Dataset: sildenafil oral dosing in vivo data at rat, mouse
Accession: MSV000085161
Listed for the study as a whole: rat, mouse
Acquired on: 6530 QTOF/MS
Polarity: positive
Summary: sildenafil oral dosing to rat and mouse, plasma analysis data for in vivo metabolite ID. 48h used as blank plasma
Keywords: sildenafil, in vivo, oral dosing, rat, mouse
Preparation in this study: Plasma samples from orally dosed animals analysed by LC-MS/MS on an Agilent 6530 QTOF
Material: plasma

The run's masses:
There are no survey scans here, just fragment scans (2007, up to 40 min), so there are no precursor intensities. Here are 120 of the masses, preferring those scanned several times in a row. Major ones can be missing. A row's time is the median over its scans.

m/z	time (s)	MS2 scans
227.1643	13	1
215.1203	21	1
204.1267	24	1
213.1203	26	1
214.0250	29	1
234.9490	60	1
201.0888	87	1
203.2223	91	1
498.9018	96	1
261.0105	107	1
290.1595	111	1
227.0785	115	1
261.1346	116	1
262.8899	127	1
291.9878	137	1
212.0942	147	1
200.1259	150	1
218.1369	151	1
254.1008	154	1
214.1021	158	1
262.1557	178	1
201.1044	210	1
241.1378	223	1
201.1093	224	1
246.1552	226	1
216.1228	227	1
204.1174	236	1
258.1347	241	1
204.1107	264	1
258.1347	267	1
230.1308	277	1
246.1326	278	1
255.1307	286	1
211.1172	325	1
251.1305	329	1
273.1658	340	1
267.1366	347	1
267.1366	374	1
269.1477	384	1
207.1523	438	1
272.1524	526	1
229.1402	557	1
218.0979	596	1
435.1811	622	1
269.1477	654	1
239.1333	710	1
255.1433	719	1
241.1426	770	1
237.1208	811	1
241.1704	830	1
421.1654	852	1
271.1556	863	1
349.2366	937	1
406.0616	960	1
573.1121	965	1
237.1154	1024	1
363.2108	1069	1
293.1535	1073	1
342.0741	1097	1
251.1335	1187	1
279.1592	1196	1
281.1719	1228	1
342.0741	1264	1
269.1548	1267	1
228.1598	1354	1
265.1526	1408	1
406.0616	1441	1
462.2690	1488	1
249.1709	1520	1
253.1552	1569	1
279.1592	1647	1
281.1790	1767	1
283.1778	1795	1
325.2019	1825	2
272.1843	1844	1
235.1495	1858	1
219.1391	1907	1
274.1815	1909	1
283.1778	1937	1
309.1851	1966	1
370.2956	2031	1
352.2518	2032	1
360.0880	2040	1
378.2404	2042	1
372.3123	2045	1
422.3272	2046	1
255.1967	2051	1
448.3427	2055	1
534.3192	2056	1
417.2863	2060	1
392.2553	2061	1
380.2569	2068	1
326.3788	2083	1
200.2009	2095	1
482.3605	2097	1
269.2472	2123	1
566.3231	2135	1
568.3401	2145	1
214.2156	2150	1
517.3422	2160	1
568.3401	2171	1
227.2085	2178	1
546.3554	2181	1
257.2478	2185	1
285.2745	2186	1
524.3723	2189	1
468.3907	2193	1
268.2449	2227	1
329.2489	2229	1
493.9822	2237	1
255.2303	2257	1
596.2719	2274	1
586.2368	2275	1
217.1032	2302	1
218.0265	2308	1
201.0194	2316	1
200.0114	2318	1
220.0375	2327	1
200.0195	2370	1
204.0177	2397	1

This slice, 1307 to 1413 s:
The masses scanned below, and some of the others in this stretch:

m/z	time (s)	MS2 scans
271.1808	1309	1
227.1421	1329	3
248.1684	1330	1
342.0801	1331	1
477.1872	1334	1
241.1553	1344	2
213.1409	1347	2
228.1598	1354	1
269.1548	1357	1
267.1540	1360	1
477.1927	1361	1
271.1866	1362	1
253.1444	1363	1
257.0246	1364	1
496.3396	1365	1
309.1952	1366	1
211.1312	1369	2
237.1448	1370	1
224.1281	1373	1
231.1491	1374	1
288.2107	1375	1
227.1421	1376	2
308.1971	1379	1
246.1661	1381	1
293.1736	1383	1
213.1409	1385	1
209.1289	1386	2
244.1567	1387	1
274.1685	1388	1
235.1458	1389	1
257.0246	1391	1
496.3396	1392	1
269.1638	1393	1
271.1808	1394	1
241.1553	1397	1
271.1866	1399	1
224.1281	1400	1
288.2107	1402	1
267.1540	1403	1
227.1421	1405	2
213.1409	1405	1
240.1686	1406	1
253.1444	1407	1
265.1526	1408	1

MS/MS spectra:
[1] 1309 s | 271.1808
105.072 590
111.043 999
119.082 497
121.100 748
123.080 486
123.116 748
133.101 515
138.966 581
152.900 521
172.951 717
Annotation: By mass alone: 133.101 C10H13+, 121.100 C9H13+.

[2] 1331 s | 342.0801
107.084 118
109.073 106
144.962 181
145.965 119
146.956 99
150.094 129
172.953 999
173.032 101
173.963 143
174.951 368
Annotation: Not annotated.

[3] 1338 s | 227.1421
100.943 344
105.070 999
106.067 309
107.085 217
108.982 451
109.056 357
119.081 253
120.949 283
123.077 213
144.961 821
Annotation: By mass alone: 105.070 C8H9+.

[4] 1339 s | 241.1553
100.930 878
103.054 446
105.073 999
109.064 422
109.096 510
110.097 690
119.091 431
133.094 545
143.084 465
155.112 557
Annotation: By mass alone: 110.097 C7H12N+, 103.054 C8H7+.

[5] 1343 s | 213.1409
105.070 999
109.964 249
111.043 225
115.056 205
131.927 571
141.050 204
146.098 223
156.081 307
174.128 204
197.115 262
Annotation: By mass alone: 156.081 C11H10N+.

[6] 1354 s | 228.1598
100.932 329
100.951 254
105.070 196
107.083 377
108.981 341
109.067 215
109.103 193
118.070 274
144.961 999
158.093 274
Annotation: Tentative composition C12H22NO3+. Some main peaks are unassigned, so the spectrum may be mixed.

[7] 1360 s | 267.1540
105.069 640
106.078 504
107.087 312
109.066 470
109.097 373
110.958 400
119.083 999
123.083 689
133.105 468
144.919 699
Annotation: By mass alone: 105.069 C8H9+.

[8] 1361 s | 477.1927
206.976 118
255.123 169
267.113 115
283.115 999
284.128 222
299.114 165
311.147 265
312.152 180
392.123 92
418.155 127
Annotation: C21H29N6O5S+; most likely C21H28N6O5S as [M+H]+. No structure assigned.
Ranked candidates for C21H28N6O5S [M+H]+: 8% CCCc1nc(C)c2c(=O)[nH]c(-c3cc(S(=O)(=O)NCCNC(C)=O)ccc3OCC)nn12 (in silico) | 4% CCOc1ccc(S(=O)(=O)N2CC[N+]([O-])(CC)CC2)cc1-c1nn2c(C)nc(C)c2c(=O)[nH]1 (in silico) | 88% not listed
Peak formulas, by exact mass: 312.152: C18H22N3S+ | 418.155: C19H24N5O4S+ (loss of C2H5NO)

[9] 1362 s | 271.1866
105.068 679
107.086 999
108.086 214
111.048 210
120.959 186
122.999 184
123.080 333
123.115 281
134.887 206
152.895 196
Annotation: No confident match or formula.

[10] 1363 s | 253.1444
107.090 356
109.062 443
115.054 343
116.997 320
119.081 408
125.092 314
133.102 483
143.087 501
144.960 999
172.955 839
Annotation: Tentative composition C14H21O4+. This spectrum alone may not be enough to confirm it. Some main peaks are unassigned, so the spectrum may be mixed.

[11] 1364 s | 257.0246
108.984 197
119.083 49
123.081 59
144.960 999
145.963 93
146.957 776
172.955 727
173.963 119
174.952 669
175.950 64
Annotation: Likely inorganic or metal-containing ion.

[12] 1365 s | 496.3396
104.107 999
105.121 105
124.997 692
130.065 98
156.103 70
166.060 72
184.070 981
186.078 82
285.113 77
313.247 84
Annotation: The ion is C24H51NO7P+.

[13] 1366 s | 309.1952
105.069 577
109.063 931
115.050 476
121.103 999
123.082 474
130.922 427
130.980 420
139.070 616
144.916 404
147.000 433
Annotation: Not annotated.

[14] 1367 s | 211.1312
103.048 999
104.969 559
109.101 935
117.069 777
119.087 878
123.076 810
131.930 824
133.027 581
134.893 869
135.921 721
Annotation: By mass alone: 109.101 C8H13+.

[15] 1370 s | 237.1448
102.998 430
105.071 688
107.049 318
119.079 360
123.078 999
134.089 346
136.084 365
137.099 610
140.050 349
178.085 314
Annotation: No annotation.

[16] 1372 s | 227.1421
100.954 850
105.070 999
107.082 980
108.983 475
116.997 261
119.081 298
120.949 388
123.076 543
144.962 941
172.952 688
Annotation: By mass alone: 107.082 C3H11N2O2+, 105.070 C8H9+.

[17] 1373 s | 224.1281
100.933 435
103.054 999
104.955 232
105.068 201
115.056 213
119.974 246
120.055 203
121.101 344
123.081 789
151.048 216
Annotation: The ion is C12H18NO3+. Some main peaks are unassigned, so the spectrum may be mixed.

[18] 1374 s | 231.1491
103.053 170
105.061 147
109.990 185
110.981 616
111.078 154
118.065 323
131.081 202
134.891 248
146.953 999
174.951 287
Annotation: By mass alone: 118.065 C8H8N+.

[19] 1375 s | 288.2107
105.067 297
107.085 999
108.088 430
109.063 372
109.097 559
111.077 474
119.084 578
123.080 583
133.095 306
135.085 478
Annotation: Not annotated.

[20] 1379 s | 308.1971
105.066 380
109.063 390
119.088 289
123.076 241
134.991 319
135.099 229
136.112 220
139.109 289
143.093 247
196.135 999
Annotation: By mass alone: 136.112 C9H14N+, 105.066 C3H9N2O2+.

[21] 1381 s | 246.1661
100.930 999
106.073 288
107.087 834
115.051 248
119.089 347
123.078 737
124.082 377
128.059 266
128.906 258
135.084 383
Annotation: Not annotated.

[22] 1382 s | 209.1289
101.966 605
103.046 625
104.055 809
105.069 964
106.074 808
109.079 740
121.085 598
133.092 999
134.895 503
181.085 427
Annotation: The ion at 105.069 would be the monomer if this is a proton-bound dimer. By mass alone: 105.069 C8H9+.

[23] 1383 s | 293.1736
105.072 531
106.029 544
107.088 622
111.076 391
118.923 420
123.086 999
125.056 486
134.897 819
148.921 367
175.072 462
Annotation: Tentative composition C17H25O4+. This scan alone may not settle the call. Some main peaks are unassigned, so the spectrum may be mixed.

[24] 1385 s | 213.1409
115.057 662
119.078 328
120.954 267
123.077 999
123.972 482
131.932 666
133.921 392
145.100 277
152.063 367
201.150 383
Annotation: Unassigned.

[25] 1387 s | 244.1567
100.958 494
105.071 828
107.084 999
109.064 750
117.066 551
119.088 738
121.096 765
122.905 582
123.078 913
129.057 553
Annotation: Unknown.

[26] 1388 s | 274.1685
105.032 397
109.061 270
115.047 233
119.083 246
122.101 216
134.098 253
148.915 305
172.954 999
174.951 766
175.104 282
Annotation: No annotation.

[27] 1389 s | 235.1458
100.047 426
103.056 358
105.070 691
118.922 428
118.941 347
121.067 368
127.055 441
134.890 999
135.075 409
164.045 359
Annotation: By mass alone: 105.070 C8H9+.

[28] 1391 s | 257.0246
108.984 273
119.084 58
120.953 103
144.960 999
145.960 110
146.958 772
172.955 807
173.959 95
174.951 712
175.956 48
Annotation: Likely inorganic or metal-containing ion.

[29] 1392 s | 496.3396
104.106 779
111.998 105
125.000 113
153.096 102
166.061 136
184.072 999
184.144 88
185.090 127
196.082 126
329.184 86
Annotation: The ion is C24H51NO7P+.

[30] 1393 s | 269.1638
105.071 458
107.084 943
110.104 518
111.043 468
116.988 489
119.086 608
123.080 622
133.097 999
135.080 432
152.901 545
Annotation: By mass alone: 133.097 C5H13N2O2+, 119.086 C9H11+.

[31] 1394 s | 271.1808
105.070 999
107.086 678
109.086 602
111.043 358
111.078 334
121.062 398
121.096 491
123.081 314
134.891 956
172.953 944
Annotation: By mass alone: 121.096 C4H13N2O2+, 107.086 C8H11+, 105.070 C8H9+.

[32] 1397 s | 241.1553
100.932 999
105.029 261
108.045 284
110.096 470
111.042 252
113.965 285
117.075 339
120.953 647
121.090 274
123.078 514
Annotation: Tentative composition C12H21N2O3+. This scan alone may not settle the call. Some main peaks are unassigned, so the spectrum may be mixed.

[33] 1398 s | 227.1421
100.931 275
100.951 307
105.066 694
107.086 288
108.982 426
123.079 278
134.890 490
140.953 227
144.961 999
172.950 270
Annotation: By mass alone: 107.086 C8H11+.

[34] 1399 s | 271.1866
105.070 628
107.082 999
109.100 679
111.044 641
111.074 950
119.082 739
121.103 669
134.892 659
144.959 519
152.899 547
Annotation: By mass alone: 107.082 C3H11N2O2+.

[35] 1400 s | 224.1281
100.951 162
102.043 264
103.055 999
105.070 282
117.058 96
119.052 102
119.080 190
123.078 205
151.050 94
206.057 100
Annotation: The ion is C12H18NO3+.
Peak formulas, by exact mass: 103.055: C8H7+ | 105.070: C8H9+

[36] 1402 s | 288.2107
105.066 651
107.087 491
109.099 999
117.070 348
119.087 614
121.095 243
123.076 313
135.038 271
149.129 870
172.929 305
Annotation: No confident match or formula.

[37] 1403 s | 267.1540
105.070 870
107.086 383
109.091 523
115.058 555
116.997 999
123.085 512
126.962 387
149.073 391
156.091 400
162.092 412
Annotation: By mass alone: 107.086 C8H11+, 105.070 C8H9+.

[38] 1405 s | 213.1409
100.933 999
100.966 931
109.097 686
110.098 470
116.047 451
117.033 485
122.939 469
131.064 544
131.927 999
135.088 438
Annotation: Not annotated.

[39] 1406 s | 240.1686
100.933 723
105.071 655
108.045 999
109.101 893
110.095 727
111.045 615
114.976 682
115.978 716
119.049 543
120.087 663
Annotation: By mass alone: 109.101 C8H13+.

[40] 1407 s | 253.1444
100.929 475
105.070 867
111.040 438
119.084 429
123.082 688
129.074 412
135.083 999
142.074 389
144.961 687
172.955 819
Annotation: Tentative composition C14H21O4+. This spectrum alone may not be enough to confirm it. Some main peaks are unassigned, so the spectrum may be mixed.

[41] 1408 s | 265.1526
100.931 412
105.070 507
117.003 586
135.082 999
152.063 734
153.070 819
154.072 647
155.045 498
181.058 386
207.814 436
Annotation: No annotation.

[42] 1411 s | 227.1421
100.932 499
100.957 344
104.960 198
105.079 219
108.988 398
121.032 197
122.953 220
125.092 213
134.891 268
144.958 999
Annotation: No annotation.

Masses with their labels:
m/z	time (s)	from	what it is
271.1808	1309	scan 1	unknown
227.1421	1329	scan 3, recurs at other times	unknown (perhaps background, or a peak's tail)
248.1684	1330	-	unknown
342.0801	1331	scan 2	unknown
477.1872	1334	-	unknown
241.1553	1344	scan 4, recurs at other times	unknown (perhaps background, or a peak's tail)
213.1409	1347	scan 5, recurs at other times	unknown (perhaps background, or a peak's tail)
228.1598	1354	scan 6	tentatively C12H22NO3+ (the spectrum may be mixed)
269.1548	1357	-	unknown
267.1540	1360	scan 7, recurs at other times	unknown (perhaps background, or a peak's tail)
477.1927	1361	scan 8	probably C21H28N6O5S [M+H]+
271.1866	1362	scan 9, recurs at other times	unknown (perhaps background, or a peak's tail)
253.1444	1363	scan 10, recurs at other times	tentatively C14H21O4+ (the spectrum may be mixed) (perhaps background, or a peak's tail)
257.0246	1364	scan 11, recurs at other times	probably an inorganic or metal-containing ion (perhaps background, or a peak's tail)
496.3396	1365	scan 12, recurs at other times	probably C24H51NO7P+ (perhaps background, or a peak's tail)
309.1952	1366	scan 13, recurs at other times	unknown (perhaps background, or a peak's tail)
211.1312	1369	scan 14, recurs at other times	unknown (perhaps background, or a peak's tail)
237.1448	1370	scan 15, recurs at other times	unknown (perhaps background, or a peak's tail)
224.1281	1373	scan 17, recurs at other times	probably C12H18NO3+ (the spectrum may be mixed) (perhaps background, or a peak's tail)
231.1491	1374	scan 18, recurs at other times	unknown (perhaps background, or a peak's tail)
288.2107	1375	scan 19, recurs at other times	unknown (perhaps background, or a peak's tail)
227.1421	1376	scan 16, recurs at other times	unknown (perhaps background, or a peak's tail)
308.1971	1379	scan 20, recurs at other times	unknown (perhaps background, or a peak's tail)
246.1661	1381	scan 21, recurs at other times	unknown (perhaps background, or a peak's tail)
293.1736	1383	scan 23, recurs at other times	tentatively C17H25O4+ (the spectrum may be mixed) (perhaps background, or a peak's tail)
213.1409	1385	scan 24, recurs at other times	unknown (perhaps background, or a peak's tail)
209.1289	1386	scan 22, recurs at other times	unknown (perhaps background, or a peak's tail)
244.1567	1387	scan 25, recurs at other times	unknown (perhaps background, or a peak's tail)
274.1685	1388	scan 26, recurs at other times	unknown (perhaps background, or a peak's tail)
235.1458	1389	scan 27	unknown
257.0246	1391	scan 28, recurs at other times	probably an inorganic or metal-containing ion (perhaps background, or a peak's tail)
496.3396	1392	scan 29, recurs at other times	probably C24H51NO7P+ (perhaps background, or a peak's tail)
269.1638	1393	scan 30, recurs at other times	unknown (perhaps background, or a peak's tail)
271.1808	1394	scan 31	unknown
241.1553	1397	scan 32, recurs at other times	tentatively C12H21N2O3+ (the spectrum may be mixed) (perhaps background, or a peak's tail)
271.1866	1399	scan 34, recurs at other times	unknown (perhaps background, or a peak's tail)
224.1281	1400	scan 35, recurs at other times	C12H18NO3+ (perhaps background, or a peak's tail)
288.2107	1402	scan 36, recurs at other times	unknown (perhaps background, or a peak's tail)
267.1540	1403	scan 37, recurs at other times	unknown (perhaps background, or a peak's tail)
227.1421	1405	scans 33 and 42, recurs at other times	unknown (perhaps background, or a peak's tail)
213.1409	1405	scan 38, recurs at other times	unknown (perhaps background, or a peak's tail)
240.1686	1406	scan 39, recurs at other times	unknown (perhaps background, or a peak's tail)
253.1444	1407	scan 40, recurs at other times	tentatively C14H21O4+ (the spectrum may be mixed) (perhaps background, or a peak's tail)
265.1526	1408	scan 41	unknown